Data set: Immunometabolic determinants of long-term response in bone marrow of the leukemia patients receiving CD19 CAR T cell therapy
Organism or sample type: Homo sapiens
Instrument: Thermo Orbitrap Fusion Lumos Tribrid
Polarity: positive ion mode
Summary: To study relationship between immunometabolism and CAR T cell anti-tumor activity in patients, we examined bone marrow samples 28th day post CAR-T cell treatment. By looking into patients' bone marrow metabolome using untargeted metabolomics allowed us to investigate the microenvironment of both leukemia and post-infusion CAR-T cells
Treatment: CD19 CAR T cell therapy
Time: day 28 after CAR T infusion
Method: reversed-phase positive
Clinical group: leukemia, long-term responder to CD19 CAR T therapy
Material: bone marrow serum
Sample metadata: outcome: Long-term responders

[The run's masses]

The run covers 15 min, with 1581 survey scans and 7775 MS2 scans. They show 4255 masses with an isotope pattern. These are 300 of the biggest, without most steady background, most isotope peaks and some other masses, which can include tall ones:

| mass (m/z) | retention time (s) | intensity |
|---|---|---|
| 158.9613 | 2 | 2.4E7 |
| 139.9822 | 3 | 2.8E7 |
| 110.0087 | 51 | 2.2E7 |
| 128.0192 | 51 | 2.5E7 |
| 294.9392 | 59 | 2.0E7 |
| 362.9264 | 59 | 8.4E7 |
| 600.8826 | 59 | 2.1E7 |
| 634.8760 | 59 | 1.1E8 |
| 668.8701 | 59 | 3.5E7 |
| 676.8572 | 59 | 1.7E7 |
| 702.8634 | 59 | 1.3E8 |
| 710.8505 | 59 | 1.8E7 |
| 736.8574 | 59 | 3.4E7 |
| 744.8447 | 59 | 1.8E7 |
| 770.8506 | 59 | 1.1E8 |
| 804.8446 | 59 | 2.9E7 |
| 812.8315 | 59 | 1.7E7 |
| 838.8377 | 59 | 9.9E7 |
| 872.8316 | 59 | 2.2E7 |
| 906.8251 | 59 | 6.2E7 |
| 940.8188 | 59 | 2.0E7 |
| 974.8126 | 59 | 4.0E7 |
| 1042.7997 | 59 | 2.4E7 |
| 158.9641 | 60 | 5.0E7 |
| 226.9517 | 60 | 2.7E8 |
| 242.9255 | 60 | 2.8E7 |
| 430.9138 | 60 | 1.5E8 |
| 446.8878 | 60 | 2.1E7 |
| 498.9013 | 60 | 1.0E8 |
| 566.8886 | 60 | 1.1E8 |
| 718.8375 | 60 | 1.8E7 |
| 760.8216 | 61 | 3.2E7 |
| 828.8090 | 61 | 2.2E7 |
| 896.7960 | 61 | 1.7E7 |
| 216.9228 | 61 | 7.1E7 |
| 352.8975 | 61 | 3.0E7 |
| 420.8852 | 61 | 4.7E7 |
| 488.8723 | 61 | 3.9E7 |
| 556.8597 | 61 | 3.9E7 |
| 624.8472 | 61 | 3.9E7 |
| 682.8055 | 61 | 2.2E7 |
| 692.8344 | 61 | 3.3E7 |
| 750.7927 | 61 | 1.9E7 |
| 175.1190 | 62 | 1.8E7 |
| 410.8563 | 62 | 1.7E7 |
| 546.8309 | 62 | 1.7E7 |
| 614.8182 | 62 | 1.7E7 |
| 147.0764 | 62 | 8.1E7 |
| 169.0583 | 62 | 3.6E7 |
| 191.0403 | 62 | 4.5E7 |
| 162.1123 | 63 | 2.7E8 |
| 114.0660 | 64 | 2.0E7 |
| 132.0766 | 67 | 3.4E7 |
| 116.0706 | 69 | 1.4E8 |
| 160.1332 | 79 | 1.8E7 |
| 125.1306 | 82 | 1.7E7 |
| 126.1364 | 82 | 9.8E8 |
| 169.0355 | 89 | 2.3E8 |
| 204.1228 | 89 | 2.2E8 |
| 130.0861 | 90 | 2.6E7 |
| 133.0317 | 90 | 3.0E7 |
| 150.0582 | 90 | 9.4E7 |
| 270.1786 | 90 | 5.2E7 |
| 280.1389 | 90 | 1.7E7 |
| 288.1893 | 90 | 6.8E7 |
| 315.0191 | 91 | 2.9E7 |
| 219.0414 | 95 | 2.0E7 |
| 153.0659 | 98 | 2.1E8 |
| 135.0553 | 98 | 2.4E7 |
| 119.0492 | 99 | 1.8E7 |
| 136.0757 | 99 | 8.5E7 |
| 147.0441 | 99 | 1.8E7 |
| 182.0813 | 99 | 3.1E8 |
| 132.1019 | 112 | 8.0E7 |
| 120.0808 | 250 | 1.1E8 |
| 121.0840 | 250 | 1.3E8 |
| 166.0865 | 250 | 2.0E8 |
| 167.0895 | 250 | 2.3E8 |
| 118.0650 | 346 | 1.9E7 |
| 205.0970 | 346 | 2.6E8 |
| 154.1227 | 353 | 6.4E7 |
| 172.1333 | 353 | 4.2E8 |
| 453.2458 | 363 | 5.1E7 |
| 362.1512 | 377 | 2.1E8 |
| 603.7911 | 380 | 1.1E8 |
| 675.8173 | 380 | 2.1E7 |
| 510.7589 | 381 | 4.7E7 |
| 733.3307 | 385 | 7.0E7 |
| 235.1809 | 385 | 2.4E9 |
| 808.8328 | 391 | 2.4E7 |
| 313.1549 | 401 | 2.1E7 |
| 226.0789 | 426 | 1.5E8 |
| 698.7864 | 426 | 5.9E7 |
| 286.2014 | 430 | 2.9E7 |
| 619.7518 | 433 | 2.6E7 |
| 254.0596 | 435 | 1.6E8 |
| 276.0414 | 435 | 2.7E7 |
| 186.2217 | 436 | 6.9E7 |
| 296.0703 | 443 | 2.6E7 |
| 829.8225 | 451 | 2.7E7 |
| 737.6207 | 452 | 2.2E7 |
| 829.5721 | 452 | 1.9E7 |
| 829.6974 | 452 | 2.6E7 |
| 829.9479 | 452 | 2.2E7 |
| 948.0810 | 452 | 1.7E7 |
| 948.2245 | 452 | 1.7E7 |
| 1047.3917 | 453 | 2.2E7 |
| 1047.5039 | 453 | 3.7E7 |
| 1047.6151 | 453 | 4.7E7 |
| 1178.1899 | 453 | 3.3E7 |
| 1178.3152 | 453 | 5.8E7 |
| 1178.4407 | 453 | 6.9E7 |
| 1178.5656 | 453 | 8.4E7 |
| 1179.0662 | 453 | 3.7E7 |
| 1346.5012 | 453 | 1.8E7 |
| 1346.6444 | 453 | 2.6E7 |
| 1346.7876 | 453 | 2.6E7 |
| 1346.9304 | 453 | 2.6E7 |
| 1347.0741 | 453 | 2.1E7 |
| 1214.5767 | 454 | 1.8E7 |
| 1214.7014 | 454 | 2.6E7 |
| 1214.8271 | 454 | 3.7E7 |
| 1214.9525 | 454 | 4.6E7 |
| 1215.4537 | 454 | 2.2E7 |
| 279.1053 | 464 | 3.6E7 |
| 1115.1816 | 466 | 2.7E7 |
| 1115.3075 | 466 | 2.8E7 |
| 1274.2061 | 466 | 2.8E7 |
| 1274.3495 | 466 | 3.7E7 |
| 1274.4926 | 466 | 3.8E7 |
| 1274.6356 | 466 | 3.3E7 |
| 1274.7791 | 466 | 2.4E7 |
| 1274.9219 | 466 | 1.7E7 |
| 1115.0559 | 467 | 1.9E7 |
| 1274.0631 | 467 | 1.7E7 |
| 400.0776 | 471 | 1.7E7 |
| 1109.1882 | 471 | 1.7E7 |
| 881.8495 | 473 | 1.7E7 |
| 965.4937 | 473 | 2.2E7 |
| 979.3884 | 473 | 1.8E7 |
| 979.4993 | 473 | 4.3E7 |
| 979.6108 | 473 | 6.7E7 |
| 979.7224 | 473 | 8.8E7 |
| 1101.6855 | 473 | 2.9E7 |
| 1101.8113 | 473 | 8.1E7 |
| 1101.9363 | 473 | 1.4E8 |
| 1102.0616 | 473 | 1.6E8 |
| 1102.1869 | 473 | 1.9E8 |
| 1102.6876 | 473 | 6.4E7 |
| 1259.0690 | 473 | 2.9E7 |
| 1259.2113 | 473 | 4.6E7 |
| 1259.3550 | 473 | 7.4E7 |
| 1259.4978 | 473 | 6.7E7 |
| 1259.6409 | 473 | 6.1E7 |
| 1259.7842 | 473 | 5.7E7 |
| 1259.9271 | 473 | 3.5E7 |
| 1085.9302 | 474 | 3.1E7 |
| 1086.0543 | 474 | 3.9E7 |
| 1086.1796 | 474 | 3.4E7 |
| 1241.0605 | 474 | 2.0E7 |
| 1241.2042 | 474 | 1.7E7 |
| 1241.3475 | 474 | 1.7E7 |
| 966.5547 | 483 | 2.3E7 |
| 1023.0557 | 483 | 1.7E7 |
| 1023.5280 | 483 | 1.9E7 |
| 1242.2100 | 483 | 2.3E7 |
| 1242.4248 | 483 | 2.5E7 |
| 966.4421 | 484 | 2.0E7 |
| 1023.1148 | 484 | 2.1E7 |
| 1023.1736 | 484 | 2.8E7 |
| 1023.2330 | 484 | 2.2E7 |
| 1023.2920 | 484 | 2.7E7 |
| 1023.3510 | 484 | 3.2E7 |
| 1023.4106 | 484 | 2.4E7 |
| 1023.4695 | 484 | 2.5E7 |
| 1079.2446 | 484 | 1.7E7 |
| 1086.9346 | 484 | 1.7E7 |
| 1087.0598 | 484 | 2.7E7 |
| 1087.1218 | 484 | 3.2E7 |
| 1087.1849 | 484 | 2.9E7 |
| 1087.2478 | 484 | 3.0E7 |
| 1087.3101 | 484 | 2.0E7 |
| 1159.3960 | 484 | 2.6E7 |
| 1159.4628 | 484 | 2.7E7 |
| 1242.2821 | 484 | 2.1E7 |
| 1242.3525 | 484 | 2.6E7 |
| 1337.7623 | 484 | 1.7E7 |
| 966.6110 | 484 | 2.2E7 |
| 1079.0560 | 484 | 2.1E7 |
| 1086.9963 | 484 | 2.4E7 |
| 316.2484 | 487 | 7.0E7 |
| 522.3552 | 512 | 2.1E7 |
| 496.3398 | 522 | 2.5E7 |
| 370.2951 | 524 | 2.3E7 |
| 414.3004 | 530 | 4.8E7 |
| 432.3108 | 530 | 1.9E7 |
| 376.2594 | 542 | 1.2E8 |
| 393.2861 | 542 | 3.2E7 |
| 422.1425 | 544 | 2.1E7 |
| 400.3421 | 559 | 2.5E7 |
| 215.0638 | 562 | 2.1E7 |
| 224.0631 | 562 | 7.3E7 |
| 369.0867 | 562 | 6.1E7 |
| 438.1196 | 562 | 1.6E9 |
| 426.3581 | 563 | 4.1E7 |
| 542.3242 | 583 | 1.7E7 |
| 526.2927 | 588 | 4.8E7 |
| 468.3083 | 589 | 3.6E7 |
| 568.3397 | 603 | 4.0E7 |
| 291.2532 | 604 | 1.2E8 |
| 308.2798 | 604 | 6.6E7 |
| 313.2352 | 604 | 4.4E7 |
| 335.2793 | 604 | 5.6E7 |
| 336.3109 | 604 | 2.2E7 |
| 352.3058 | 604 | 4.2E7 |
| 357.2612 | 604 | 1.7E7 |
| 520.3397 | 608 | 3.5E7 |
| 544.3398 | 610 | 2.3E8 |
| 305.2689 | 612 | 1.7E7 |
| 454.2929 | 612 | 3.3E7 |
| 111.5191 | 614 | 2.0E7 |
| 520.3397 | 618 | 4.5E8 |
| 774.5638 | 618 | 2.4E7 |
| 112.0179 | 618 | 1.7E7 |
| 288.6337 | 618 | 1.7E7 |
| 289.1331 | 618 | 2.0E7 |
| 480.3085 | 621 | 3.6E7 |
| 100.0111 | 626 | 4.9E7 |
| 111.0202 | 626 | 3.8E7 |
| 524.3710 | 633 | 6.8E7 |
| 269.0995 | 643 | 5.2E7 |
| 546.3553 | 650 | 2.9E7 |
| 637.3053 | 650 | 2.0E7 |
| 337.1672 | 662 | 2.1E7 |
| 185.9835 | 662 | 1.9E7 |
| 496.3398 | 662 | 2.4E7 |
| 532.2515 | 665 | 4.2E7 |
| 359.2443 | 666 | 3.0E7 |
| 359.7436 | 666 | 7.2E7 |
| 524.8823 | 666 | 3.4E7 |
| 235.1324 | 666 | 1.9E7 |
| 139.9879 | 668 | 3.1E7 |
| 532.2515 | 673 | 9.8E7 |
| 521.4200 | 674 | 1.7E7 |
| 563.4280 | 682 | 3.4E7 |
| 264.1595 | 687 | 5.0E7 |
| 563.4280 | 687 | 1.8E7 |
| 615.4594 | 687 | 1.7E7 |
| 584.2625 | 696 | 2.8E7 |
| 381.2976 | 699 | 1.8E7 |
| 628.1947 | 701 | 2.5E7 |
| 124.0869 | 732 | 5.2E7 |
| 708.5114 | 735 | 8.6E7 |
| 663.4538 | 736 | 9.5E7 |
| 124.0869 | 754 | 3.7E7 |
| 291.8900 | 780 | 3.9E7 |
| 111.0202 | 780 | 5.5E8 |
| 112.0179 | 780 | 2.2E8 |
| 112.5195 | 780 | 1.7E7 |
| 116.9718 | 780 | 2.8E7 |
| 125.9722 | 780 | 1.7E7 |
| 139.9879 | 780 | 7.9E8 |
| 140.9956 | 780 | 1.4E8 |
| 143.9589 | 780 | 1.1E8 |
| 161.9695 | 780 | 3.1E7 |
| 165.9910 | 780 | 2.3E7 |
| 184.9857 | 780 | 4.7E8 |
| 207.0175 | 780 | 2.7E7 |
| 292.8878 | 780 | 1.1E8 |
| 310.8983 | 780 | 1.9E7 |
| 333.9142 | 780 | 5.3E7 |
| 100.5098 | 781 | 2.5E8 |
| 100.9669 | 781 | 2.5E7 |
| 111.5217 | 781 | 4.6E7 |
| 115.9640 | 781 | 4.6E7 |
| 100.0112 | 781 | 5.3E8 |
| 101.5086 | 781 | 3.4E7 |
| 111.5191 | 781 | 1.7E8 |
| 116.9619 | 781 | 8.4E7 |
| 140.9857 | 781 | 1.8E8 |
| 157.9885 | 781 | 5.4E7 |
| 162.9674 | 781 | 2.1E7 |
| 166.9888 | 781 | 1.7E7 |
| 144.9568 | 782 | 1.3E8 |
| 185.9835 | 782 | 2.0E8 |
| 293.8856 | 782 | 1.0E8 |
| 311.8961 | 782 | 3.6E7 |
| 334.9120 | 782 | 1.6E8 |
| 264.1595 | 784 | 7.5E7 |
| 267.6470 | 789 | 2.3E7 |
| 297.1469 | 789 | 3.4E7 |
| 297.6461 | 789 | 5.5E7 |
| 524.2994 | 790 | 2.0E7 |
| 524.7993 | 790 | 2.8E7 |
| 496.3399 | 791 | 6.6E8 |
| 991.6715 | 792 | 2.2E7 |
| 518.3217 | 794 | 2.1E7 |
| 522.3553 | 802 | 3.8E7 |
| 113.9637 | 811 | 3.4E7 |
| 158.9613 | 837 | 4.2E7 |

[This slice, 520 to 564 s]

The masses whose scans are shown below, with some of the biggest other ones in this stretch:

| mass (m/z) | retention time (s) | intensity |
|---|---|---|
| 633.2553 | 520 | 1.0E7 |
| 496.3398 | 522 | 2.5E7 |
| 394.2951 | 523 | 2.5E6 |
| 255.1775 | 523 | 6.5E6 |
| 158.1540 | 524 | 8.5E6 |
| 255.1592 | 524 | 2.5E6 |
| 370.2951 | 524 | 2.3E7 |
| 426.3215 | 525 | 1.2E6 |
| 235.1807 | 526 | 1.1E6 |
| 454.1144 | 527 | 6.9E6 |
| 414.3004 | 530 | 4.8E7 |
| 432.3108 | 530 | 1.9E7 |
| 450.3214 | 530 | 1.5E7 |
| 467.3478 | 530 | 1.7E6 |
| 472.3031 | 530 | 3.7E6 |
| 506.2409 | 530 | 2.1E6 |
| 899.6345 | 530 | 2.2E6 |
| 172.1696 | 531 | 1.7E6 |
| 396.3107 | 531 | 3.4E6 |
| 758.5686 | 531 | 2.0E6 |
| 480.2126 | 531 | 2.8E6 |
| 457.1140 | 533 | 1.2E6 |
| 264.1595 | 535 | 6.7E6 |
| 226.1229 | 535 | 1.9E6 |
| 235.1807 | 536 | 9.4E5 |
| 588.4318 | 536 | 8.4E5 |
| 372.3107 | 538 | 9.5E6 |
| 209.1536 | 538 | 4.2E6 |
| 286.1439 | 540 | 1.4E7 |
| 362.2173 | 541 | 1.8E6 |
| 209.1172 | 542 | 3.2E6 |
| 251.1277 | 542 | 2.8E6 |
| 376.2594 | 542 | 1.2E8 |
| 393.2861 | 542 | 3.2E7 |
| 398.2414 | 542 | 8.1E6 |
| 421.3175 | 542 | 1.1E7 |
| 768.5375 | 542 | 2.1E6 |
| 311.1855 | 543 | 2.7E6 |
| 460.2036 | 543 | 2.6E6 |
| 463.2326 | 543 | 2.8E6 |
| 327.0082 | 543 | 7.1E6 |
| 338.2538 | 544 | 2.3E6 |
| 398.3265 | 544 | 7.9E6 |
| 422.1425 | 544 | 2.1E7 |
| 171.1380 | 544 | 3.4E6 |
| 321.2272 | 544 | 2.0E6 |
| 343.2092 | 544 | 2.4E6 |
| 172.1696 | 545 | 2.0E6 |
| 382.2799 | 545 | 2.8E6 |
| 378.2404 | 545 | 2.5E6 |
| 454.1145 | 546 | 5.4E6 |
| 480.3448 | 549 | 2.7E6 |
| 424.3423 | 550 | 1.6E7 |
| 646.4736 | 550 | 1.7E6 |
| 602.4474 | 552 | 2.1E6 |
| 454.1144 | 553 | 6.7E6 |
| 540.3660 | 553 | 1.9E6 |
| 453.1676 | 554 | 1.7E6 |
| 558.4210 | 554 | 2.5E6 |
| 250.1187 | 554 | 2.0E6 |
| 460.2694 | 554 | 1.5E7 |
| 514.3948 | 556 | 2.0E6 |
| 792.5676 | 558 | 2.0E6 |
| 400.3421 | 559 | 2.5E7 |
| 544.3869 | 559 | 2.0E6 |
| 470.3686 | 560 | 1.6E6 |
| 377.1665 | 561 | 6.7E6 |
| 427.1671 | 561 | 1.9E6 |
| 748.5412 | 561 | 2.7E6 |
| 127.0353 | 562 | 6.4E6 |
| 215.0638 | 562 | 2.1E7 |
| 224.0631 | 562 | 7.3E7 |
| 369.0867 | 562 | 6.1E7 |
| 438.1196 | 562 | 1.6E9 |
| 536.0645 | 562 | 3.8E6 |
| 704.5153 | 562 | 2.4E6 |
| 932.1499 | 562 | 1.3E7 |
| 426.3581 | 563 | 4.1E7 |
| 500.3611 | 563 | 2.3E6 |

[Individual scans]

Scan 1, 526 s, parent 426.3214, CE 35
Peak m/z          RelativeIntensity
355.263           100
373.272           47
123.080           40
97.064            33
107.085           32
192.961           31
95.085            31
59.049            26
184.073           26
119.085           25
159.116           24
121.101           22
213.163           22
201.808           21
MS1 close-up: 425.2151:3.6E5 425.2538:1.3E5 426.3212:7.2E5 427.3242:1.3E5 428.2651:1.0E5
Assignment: Ion C24H44NO5+, likely [M+NH4]+ of C24H40O5; structure open.
Candidates for C24H40O5 [M+NH4]+, with the chance of each:
  0.07 3alpha,11beta,12beta-Trihydroxy-5beta-cholan-24-oic Acid, CC(CCC(=O)O)C1CCC2C3CCC4CC(O)CCC4(C)C3C(O)C(O)C12C
  0.06 CC(CCC(=O)O)C1C(O)CC2C3C(O)CC4CCCCC4(C)C3CC(O)C21C
  0.06 cholic acid, CC(CCC(=O)O)C1CCC2C3C(O)CC4CC(O)CCC4(C)C3CC(O)C12C
  0.05 avicholic acid, CC(CCC(=O)O)C1C(O)CC2C3C(O)CC4CC(O)CCC4(C)C3CCC21C
  0.04 3a,7a,14a-(OH)3-5b-cholanic acid, CC(CCC(=O)O)C1CCC2(O)C3C(O)CC4CC(O)CCC4(C)C3CCC12C
  0.72 something else
Fragment ions:
  m/z 59.049 C3H7O+
  m/z 95.085 C7H11+
  m/z 97.064 C6H9O+
  m/z 107.085 C8H11+
  m/z 119.085 C9H11+
  m/z 121.101 C9H13+
  m/z 123.080 C8H11O+
  m/z 159.116 C12H15+
  m/z 213.163 C16H21+
  m/z 355.263 C24H35O2+
  m/z 373.272 C24H37O3+ loss of 2 H2O + NH3

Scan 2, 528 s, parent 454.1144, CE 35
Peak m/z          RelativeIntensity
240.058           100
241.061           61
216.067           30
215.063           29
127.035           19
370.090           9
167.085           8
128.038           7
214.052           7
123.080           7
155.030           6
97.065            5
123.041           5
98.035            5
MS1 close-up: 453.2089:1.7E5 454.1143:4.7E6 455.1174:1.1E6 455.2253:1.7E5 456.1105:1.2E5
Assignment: Ion C22H18F2N5O2S+, likely [M+H]+ of C22H17F2N5O2S; structure open.
Fragment ions:
  m/z 97.065 C6H9O+
  m/z 98.035 C3H4N3O+
  m/z 123.080 C8H11O+
  m/z 127.035 C7H5F2+
  m/z 155.030 C8H5F2O+
  m/z 215.063 C12H11N2S+
  m/z 216.067 C10H7FN5+
  m/z 241.061 C8H11N5O2S+•
  m/z 370.090 C21H10F2N5+

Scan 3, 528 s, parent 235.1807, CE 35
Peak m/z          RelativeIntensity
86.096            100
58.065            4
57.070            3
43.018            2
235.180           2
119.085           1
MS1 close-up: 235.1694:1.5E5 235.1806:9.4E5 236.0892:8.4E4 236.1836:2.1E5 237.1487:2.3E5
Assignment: Ion C14H23N2O+, likely [M+H]+ of C14H22N2O; structure open.
Fragment ions:
  m/z 86.096 C5H12N+
  m/z 235.180 precursor

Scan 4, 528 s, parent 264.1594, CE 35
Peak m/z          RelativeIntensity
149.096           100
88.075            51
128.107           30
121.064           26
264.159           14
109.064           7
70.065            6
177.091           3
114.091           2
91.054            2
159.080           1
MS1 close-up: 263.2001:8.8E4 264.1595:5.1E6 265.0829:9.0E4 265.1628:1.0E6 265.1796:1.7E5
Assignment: The ion is C15H22NO3+.
Fragment ions:
  m/z 70.065 C4H8N+
  m/z 88.075 C4H10NO+
  m/z 109.064 C7H9O+
  m/z 121.064 C8H9O+
  m/z 128.107 C7H14NO+
  m/z 149.096 C10H13O+
  m/z 264.159 precursor

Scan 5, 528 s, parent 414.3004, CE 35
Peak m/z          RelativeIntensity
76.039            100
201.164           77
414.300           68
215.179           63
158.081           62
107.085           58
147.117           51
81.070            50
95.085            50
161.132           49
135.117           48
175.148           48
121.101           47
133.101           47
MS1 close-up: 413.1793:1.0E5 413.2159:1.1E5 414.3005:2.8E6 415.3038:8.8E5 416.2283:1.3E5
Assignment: The ion is C26H40NO3+. Possibly formed in the source.
Fragment ions:
  m/z 76.039 C2H6NO2+
  m/z 81.070 C6H9+
  m/z 95.085 C7H11+
  m/z 107.085 C8H11+
  m/z 121.101 C9H13+
  m/z 133.101 C10H13+
  m/z 135.117 C10H15+
  m/z 147.117 C11H15+
  m/z 158.081 C7H12NO3+
  m/z 161.132 C12H17+
  m/z 175.148 C13H19+
  m/z 201.164 C15H21+
  m/z 215.179 C16H23+
  m/z 414.300 precursor

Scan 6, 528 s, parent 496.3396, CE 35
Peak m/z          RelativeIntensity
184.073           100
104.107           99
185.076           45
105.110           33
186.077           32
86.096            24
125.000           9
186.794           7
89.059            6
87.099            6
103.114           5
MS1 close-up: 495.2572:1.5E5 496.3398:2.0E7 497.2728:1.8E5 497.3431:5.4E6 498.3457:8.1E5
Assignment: [M+H]+ of LPC 16:0, C24H50NO7P (rule-based lipid annotation).
Fragment ions:
  m/z 86.096 C5H12N+
  m/z 104.107 C5H14NO+
  m/z 125.000 C2H6O4P+
  m/z 184.073 C5H15NO4P+

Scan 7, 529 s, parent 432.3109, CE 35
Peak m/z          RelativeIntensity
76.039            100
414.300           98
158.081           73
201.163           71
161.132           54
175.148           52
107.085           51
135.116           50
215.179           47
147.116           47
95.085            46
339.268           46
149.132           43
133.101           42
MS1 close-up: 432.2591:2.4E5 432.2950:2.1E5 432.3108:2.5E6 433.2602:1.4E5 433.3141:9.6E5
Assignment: The ion is C26H42NO4+. Possibly formed in the source.
Fragment ions:
  m/z 76.039 C2H6NO2+
  m/z 95.085 C7H11+
  m/z 107.085 C8H11+
  m/z 133.101 C10H13+
  m/z 135.116 C10H15+
  m/z 147.116 C11H15+
  m/z 149.132 C11H17+
  m/z 158.081 C7H12NO3+
  m/z 161.132 C12H17+
  m/z 175.148 C13H19+
  m/z 201.163 C15H21+
  m/z 215.179 C16H23+
  m/z 339.268 C24H35O+ loss of C2H7NO3
  m/z 414.300 C26H40NO3+ loss of H2O

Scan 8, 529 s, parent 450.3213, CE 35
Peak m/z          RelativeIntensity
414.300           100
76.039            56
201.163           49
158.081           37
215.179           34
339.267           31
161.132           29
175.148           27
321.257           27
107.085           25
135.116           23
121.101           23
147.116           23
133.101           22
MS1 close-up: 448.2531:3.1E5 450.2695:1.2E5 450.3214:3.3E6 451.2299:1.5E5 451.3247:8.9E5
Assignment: [M+H]+ of Glycoursodeoxycholic acid (C26H43NO5); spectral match. C1(O)CC2CC(O)CCC2(C)C2CCC3(C)C(C(C)CCC(=O)NCC(=O)O)CCC3C12.
Fragment ions:
  m/z 76.039 C2H6NO2+
  m/z 107.085 C8H11+
  m/z 121.101 C9H13+
  m/z 133.101 C10H13+
  m/z 135.116 C10H15+
  m/z 147.116 C11H15+
  m/z 158.081 C7H12NO3+ (*C(C)CCC(=O)NCC(=O)O)
  m/z 161.132 C12H17+
  m/z 175.148 C13H19+
  m/z 201.163 C15H21+
  m/z 215.179 C16H23+
  m/z 321.257 C24H33+
  m/z 339.267 C24H35O+
  m/z 414.300 C26H40NO3+ loss of 2 H2O

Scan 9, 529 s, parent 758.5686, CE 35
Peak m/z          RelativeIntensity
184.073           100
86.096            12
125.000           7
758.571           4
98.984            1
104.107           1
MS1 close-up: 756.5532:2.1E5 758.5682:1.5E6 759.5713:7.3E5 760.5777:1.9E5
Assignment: Lipid: PC 34:2 (C42H80NO8P, [M+H]+). Only the total of carbons and double bonds is known.
Fragment ions:
  m/z 86.096 C5H12N+
  m/z 125.000 C2H6O4P+
  m/z 184.073 C5H15NO4P+
  m/z 758.571 precursor

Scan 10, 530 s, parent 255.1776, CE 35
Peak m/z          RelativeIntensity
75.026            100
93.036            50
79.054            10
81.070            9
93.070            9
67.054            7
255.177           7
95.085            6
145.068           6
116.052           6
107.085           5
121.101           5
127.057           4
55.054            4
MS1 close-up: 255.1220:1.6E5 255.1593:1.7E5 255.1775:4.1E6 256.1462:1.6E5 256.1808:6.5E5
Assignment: Formula only (level 4): ion C15H27OS+; adduct uncertain.
Fragment ions:
  m/z 55.054 C4H7+
  m/z 67.054 C5H7+
  m/z 75.026 C3H7S+
  m/z 79.054 C6H7+
  m/z 81.070 C6H9+
  m/z 93.036 C3H9OS+
  m/z 93.070 C7H9+
  m/z 95.085 C7H11+
  m/z 107.085 C8H11+
  m/z 121.101 C9H13+
  m/z 127.057 C7H11S+
  m/z 145.068 C7H13OS+
  m/z 255.177 precursor

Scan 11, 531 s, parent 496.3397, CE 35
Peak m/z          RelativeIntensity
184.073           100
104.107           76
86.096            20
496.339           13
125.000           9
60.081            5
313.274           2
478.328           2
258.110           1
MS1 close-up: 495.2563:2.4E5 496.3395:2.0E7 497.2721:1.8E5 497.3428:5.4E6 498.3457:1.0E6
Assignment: Fragments are those of a lysophosphatidylcholine. Mass fits LPC 16:0, C24H50NO7P, as [M+H]+.
Fragment ions:
  m/z 60.081 C3H10N+
  m/z 86.096 C5H12N+
  m/z 104.107 C5H14NO+
  m/z 125.000 C2H6O4P+
  m/z 184.073 C5H15NO4P+
  m/z 496.339 precursor

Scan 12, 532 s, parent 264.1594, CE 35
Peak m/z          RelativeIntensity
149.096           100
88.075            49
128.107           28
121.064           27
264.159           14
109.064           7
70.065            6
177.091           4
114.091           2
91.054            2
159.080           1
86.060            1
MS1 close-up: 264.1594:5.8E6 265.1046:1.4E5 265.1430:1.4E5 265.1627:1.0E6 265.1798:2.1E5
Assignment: The ion is C15H22NO3+.
Fragment ions:
  m/z 70.065 C4H8N+
  m/z 88.075 C4H10NO+
  m/z 109.064 C7H9O+
  m/z 121.064 C8H9O+
  m/z 128.107 C7H14NO+
  m/z 149.096 C10H13O+
  m/z 264.159 precursor

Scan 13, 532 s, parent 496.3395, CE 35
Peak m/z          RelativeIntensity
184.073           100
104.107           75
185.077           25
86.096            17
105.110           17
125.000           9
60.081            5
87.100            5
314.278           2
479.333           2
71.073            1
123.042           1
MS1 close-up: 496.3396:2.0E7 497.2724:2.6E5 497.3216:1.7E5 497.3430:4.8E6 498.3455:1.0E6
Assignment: [M+H]+ of LPC 16:0, C24H50NO7P (rule-based lipid annotation). Branching and the place of the chain on the backbone are not determined.
Fragment ions:
  m/z 60.081 C3H10N+
  m/z 86.096 C5H12N+
  m/z 104.107 C5H14NO+
  m/z 125.000 C2H6O4P+
  m/z 184.073 C5H15NO4P+

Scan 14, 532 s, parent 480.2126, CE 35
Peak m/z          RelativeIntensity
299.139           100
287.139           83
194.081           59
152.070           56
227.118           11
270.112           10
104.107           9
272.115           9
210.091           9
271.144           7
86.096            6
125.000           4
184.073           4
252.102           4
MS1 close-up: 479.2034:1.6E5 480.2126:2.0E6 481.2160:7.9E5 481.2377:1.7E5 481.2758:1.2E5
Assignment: Ion C26H30N3O6+, likely [M+H]+ of C26H29N3O6; structure open.
Candidates for C26H29N3O6 [M+H]+, with the chance of each:
  0.15 C=CC1=C(C)C(=O)NC1=Cc1[nH]c(Cc2[nH]c(C=O)c(C)c2CCC(=O)O)c(CCC(=O)O)c1C
  0.15 C=CC1=C(C)C(=Cc2[nH]c(Cc3[nH]c(C=O)c(C)c3CCC(=O)O)c(CCC(=O)O)c2C)NC1=O
  0.70 something else
Fragment ions:
  m/z 86.096 C5H12N+
  m/z 104.107 C5H14NO+
  m/z 152.070 C8H10NO2+
  m/z 194.081 C10H12NO3+
  m/z 210.091 C14H12NO+
  m/z 227.118 C14H15N2O+
  m/z 270.112 C16H16NO3+
  m/z 271.144 C16H19N2O2+
  m/z 287.139 C16H19N2O3+
  m/z 299.139 C17H19N2O3+

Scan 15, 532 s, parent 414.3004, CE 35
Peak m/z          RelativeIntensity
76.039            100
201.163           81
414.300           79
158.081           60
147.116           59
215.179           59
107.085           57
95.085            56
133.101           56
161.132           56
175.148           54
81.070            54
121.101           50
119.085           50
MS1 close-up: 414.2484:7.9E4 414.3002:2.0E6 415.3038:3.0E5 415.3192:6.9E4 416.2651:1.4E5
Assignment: Elutes with scan 8, and the two masses fit one molecule, C26H43NO5, as [M+H]+ there and [M+H-2H2O]+ here. So this ion is probably C26H40NO3+.
Fragment ions:
  m/z 76.039 C2H6NO2+
  m/z 81.070 C6H9+
  m/z 95.085 C7H11+
  m/z 107.085 C8H11+
  m/z 119.085 C9H11+
  m/z 121.101 C9H13+
  m/z 133.101 C10H13+
  m/z 147.116 C11H15+
  m/z 158.081 C7H12NO3+
  m/z 161.132 C12H17+
  m/z 175.148 C13H19+
  m/z 201.163 C15H21+
  m/z 215.179 C16H23+
  m/z 414.300 precursor

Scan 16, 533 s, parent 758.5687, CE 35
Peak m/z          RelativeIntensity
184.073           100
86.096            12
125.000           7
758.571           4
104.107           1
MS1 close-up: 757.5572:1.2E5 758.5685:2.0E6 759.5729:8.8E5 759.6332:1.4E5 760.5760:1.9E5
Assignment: Lipid PC 34:2 (C42H80NO8P, [M+H]+); chains and positions are not fixed.
Fragment ions:
  m/z 86.096 C5H12N+
  m/z 125.000 C2H6O4P+
  m/z 184.073 C5H15NO4P+
  m/z 758.571 precursor

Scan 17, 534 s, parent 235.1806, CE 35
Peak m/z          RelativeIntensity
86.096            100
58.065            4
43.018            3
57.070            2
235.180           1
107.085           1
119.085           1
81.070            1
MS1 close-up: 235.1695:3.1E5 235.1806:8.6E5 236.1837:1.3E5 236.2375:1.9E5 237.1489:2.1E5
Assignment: Ion C14H23N2O+, likely [M+H]+ of C14H22N2O; structure open.
Fragment ions:
  m/z 58.065 C3H8N+
  m/z 86.096 C5H12N+
  m/z 235.180 precursor

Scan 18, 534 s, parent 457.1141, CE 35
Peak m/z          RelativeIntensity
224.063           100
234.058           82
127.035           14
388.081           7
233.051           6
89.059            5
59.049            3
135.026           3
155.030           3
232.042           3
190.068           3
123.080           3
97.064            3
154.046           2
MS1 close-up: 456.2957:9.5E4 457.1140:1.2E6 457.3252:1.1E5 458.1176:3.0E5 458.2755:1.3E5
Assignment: Ion C22H19F2N4O3S+, likely [M+H]+ of C22H18F2N4O3S; structure open.
Candidates for C22H18F2N4O3S [M+H]+, with the chance of each:
  0.48 CC(c1nc(-c2ccc(C(=O)O)cc2)cs1)C(O)(Cn1cncn1)c1cc(F)ccc1F
  0.52 something else
Fragment ions:
  m/z 127.035 C7H5F2+
  m/z 224.063 C10H8F2N3O+
  m/z 388.081 C20H16F2NO3S+ loss of C2H3N3

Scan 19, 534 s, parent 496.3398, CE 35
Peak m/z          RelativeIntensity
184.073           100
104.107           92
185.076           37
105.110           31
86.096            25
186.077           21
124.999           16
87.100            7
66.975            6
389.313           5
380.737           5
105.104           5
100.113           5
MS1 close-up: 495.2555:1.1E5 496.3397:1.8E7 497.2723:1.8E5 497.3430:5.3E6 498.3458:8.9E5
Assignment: Level 3: LPC 16:0 | C24H50NO7P | [M+H]+.
Fragment ions:
  m/z 86.096 C5H12N+
  m/z 104.107 C5H14NO+
  m/z 124.999 C2H6O4P+
  m/z 184.073 C5H15NO4P+

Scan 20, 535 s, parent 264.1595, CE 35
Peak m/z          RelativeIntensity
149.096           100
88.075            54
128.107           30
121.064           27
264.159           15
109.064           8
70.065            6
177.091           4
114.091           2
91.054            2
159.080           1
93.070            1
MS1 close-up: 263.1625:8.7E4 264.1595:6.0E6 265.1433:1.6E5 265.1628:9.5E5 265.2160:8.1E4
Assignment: The ion is C15H22NO3+.
Fragment ions:
  m/z 70.065 C4H8N+
  m/z 88.075 C4H10NO+
  m/z 109.064 C7H9O+
  m/z 121.064 C8H9O+
  m/z 128.107 C7H14NO+
  m/z 149.096 C10H13O+
  m/z 264.159 precursor

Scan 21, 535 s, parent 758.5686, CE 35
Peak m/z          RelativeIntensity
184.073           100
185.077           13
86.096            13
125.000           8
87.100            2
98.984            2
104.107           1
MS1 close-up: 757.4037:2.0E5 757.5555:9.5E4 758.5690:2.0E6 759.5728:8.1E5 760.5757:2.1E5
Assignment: Level 3: PC 34:2 | C42H80NO8P | [M+H]+.
Fragment ions:
  m/z 86.096 C5H12N+
  m/z 125.000 C2H6O4P+
  m/z 184.073 C5H15NO4P+

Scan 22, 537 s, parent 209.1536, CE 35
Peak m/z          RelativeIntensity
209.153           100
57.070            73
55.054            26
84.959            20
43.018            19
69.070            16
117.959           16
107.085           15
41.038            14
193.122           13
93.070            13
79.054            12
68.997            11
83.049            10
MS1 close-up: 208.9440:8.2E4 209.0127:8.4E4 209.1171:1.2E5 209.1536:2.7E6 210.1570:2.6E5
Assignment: The ion is C13H21O2+.
Fragment ions:
  m/z 41.038 C3H5+
  m/z 43.018 C2H3O+
  m/z 55.054 C4H7+
  m/z 57.070 C4H9+
  m/z 68.997 C3HO2+
  m/z 69.070 C5H9+
  m/z 79.054 C6H7+
  m/z 83.049 C5H7O+
  m/z 93.070 C7H9+
  m/z 107.085 C8H11+
  m/z 193.122 C12H17O2+ loss of CH4
  m/z 209.153 precursor

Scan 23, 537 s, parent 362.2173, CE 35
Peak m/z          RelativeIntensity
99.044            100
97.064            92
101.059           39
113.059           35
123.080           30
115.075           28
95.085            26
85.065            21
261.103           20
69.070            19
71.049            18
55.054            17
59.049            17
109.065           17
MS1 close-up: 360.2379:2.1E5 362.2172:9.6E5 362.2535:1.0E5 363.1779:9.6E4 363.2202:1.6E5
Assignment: Ion C17H32NO7+, likely [M+NH4]+ of C17H28O7; structure open.
Fragment ions:
  m/z 55.054 C4H7+
  m/z 59.049 C3H7O+
  m/z 69.070 C5H9+
  m/z 71.049 C4H7O+
  m/z 85.065 C5H9O+
  m/z 95.085 C7H11+
  m/z 97.064 C6H9O+
  m/z 99.044 C5H7O2+
  m/z 101.059 C5H9O2+
  m/z 109.065 C7H9O+
  m/z 113.059 C6H9O2+
  m/z 115.075 C6H11O2+
  m/z 123.080 C8H11O+

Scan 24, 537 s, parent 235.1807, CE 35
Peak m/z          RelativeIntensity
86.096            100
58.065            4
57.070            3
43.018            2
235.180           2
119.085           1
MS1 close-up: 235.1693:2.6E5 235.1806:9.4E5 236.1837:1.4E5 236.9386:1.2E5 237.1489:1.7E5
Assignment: Ion C14H23N2O+, likely [M+H]+ of C14H22N2O; structure open.
Fragment ions:
  m/z 58.065 C3H8N+
  m/z 86.096 C5H12N+
  m/z 235.180 precursor

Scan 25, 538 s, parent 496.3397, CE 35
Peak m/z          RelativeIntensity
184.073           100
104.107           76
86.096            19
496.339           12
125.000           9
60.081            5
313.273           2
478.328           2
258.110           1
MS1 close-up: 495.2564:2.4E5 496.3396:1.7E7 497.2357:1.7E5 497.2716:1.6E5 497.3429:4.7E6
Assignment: LPC 16:0, C24H50NO7P, [M+H]+; lysophosphatidylcholine by its class-specific fragments.
Fragment ions:
  m/z 60.081 C3H10N+
  m/z 86.096 C5H12N+
  m/z 104.107 C5H14NO+
  m/z 125.000 C2H6O4P+
  m/z 184.073 C5H15NO4P+
  m/z 496.339 precursor

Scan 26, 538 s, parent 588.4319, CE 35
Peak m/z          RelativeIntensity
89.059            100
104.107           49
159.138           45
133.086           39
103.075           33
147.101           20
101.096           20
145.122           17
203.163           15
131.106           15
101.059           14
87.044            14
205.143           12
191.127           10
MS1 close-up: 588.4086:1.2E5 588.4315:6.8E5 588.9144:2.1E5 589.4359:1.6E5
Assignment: The ion is C28H62NO11+.
Fragment ions:
  m/z 87.044 C4H7O2+
  m/z 89.059 C4H9O2+
  m/z 101.059 C5H9O2+
  m/z 101.096 C6H13O+
  m/z 103.075 C5H11O2+
  m/z 131.106 C7H15O2+
  m/z 133.086 C6H13O3+
  m/z 145.122 C8H17O2+
  m/z 147.101 C7H15O3+
  m/z 159.138 C9H19O2+
  m/z 191.127 C9H19O4+
  m/z 203.163 C11H23O3+
  m/z 205.143 C10H21O4+

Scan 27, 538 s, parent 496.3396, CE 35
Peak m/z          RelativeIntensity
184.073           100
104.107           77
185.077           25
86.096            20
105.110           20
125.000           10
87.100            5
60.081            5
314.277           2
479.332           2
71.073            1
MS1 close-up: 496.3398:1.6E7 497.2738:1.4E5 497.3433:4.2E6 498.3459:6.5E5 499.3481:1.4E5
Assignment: Lipid: LPC 16:0 (C24H50NO7P, [M+H]+).
Fragment ions:
  m/z 60.081 C3H10N+
  m/z 86.096 C5H12N+
  m/z 104.107 C5H14NO+
  m/z 125.000 C2H6O4P+
  m/z 184.073 C5H15NO4P+

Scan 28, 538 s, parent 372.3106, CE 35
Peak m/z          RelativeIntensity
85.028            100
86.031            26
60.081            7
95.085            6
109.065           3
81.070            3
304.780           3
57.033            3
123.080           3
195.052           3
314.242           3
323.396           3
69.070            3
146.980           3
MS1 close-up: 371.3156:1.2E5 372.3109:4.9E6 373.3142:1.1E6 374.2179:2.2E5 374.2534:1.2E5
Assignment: C21H41NO4, [M+H]+: CAR 14:0 or an isomer (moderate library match).
Fragment ions:
  m/z 57.033 C3H5O+
  m/z 60.081 C3H10N+
  m/z 81.070 C6H9+
  m/z 85.028 C4H5O2+
  m/z 95.085 C7H11+

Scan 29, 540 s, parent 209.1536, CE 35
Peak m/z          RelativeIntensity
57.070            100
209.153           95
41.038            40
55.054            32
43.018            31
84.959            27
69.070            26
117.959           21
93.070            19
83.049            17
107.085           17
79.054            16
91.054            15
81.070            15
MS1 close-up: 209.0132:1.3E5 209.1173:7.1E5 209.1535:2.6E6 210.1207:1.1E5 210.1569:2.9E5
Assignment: Ion C13H21O2+, likely [M+H]+ of C13H20O2; structure open.
Fragment ions:
  m/z 41.038 C3H5+
  m/z 43.018 C2H3O+
  m/z 55.054 C4H7+
  m/z 57.070 C4H9+
  m/z 69.070 C5H9+
  m/z 79.054 C6H7+
  m/z 81.070 C6H9+
  m/z 83.049 C5H7O+
  m/z 91.054 C7H7+
  m/z 93.070 C7H9+
  m/z 107.085 C8H11+
  m/z 209.153 precursor

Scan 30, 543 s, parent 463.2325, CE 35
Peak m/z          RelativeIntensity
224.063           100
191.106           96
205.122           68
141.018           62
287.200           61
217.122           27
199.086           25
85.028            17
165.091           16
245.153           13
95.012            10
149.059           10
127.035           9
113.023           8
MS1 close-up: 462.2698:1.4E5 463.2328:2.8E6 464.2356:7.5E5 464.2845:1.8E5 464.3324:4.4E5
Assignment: The ion is C25H35O8+.
Fragment ions:
  m/z 85.028 C4H5O2+
  m/z 95.012 C5H3O2+
  m/z 113.023 C5H5O3+
  m/z 141.018 C6H5O4+
  m/z 149.059 C9H9O2+
  m/z 165.091 C10H13O2+
  m/z 191.106 C12H15O2+
  m/z 205.122 C13H17O2+
  m/z 217.122 C14H17O2+
  m/z 245.153 C16H21O2+
  m/z 287.200 C19H27O2+

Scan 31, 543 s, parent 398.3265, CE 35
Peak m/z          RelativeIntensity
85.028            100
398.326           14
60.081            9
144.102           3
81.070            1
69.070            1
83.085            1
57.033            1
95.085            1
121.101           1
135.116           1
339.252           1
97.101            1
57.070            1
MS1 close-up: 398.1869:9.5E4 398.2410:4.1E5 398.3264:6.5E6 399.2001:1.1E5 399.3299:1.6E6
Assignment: The ion is C23H44NO4+.
Fragment ions:
  m/z 60.081 C3H10N+
  m/z 85.028 C4H5O2+
  m/z 398.326 precursor

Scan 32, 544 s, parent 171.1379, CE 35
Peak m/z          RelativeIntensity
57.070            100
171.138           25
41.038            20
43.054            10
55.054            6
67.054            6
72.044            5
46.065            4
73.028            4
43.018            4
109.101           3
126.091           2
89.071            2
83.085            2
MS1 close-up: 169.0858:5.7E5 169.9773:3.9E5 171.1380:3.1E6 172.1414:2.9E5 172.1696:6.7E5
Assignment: The ion is C10H19O2+.
Fragment ions:
  m/z 41.038 C3H5+
  m/z 43.054 C3H7+
  m/z 55.054 C4H7+
  m/z 57.070 C4H9+
  m/z 67.054 C5H7+
  m/z 73.028 C3H5O2+ loss of C7H14
  m/z 171.138 precursor

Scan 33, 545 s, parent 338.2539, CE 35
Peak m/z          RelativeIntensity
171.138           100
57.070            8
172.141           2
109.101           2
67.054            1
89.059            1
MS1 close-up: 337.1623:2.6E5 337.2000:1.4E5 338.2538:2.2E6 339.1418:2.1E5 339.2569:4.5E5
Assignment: The ion is C16H36NO6+.
Fragment ions:
  m/z 57.070 C4H9+
  m/z 171.138 C10H19O2+

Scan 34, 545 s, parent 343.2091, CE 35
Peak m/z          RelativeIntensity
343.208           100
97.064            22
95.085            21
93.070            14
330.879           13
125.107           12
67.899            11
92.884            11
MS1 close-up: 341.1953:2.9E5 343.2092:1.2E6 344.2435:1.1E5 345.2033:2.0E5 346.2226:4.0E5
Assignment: Appears at about the same time as scan 33, and together they fit one molecule, C16H32O6, as [M+NH4]+ there and [M+Na]+ here. That would make the ion C16H32NaO6+.
Fragment ions:
  m/z 93.070 C7H9+
  m/z 95.085 C7H11+
  m/z 97.064 C6H9O+
  m/z 343.208 precursor

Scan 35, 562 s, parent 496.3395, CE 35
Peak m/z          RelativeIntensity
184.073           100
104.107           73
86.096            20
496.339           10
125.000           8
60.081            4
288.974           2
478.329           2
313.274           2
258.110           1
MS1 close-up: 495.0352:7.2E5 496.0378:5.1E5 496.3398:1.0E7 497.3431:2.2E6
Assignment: Fragments are those of a lysophosphatidylcholine. Mass fits LPC 16:0, C24H50NO7P, as [M+H]+. The spectrum gives chain length, not branching or attachment site.
Fragment ions:
  m/z 60.081 C3H10N+
  m/z 86.096 C5H12N+
  m/z 104.107 C5H14NO+
  m/z 125.000 C2H6O4P+
  m/z 184.073 C5H15NO4P+
  m/z 496.339 precursor

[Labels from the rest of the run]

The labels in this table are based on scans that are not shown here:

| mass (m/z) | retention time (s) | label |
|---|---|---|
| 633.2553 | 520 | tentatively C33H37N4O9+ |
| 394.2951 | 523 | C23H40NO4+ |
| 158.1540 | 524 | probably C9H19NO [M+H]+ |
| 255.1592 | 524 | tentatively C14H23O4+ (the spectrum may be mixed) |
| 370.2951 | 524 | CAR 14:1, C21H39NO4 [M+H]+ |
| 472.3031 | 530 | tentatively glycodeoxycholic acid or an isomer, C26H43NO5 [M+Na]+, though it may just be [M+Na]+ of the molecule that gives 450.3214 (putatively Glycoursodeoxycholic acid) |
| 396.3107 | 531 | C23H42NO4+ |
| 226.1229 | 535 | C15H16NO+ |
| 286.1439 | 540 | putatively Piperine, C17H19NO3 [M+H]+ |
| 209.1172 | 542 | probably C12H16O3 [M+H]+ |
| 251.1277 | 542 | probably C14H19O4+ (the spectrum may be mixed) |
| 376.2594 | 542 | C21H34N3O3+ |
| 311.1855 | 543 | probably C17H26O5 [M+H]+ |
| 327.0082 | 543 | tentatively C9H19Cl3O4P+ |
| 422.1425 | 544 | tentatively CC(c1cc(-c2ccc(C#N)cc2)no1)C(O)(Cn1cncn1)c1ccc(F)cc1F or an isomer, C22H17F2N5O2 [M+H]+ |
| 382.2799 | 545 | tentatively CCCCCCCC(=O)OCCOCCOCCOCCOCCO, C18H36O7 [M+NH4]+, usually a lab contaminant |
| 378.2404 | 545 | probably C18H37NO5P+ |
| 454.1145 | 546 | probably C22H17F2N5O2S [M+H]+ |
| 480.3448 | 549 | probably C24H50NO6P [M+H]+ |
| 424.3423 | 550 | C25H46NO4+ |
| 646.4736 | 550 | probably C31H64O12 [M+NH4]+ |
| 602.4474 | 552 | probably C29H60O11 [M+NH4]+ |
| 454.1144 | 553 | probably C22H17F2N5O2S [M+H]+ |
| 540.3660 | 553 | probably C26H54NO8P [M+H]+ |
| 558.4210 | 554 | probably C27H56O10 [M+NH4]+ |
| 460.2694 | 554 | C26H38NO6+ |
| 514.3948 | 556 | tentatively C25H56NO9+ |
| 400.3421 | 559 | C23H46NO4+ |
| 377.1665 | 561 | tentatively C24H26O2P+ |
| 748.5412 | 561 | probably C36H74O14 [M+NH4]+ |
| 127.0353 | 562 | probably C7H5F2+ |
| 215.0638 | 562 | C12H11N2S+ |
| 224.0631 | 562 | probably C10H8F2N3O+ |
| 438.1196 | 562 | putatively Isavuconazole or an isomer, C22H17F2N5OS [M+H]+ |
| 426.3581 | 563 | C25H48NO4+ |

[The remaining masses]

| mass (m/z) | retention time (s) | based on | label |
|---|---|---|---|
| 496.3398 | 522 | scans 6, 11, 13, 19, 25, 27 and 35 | LPC 16:0, C24H50NO7P [M+H]+ |
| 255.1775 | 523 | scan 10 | C15H27OS+ |
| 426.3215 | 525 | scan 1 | probably C24H40O5 [M+NH4]+ |
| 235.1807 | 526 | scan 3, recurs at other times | probably C14H22N2O [M+H]+ (perhaps background, or a peak's tail) |
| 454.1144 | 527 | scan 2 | probably C22H17F2N5O2S [M+H]+ |
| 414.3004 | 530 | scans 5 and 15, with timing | probably [M+H-2H2O]+ of the molecule that gives 450.3214 (putatively Glycoursodeoxycholic acid) |
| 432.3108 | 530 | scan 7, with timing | probably [M+H-H2O]+ of the molecule that gives 450.3214 (putatively Glycoursodeoxycholic acid) |
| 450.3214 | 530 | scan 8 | putatively Glycoursodeoxycholic acid, C26H43NO5 [M+H]+ |
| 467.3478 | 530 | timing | probably [M+NH4]+ of the molecule that gives 450.3214 (putatively Glycoursodeoxycholic acid) |
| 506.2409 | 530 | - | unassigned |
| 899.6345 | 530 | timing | probably [2M+H]+ of the molecule that gives 450.3214 (putatively Glycoursodeoxycholic acid) |
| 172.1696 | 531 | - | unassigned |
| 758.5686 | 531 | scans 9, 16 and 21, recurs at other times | PC 34:2, C42H80NO8P [M+H]+ (perhaps background, or a peak's tail) |
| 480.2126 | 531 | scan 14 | probably C26H29N3O6 [M+H]+ |
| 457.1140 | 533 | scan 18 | probably C22H18F2N4O3S [M+H]+ |
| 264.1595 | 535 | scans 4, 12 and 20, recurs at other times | C15H22NO3+ (perhaps background, or a peak's tail) |
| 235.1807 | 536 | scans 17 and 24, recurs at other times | probably C14H22N2O [M+H]+ (perhaps background, or a peak's tail) |
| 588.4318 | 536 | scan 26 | C28H62NO11+ |
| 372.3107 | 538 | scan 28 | tentatively CAR 14:0 or an isomer, C21H41NO4 [M+H]+ |
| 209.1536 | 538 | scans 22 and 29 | probably C13H20O2 [M+H]+ |
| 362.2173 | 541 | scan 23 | probably C17H28O7 [M+NH4]+ |
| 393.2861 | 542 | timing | probably [M+NH4]+ of the molecule that gives 376.2594 (C21H33N3O3) |
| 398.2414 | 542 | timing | probably [M+Na]+ of the molecule that gives 376.2594 (C21H33N3O3) |
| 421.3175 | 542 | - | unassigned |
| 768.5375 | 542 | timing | probably [2M+NH4]+ of the molecule that gives 376.2594 (C21H33N3O3) |
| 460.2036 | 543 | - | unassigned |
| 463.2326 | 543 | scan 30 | C25H35O8+ |
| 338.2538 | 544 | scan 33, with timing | probably [M+NH4]+ of the molecule that gives 343.2092 (C16H32O6) |
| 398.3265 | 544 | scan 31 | C23H44NO4+ |
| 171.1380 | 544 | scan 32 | C10H19O2+ |
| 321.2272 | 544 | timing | probably [M+H]+ of the molecule that gives 343.2092 (C16H32O6) |
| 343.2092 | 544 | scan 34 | probably C16H32NaO6+, which with 321.2272 and 338.2538 fits [M+Na]+ of C16H32O6 |
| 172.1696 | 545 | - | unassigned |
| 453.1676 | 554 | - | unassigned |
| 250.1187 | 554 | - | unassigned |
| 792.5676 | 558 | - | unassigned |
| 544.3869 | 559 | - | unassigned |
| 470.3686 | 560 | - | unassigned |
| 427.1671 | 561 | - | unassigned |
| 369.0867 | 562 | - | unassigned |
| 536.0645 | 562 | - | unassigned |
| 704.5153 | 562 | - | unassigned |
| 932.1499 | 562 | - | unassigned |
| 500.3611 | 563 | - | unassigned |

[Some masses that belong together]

- At 530 s, 5 masses probably come from one molecule, putatively Glycoursodeoxycholic acid (C26H43NO5): 450.3214 [M+H]+, 467.3478 [M+NH4]+, 432.3108 [M+H-H2O]+, 414.3004 [M+H-2H2O]+ and 899.6345 [2M+H]+.
- At 542 s, 4 masses probably come from one molecule, C21H33N3O3: 376.2594 [M+H]+, 398.2414 [M+Na]+, 393.2861 [M+NH4]+ and 768.5375 [2M+NH4]+.
- At 544 s, 3 masses probably come from one molecule, C16H32O6: 343.2092 [M+Na]+, 321.2272 [M+H]+ and 338.2538 [M+NH4]+.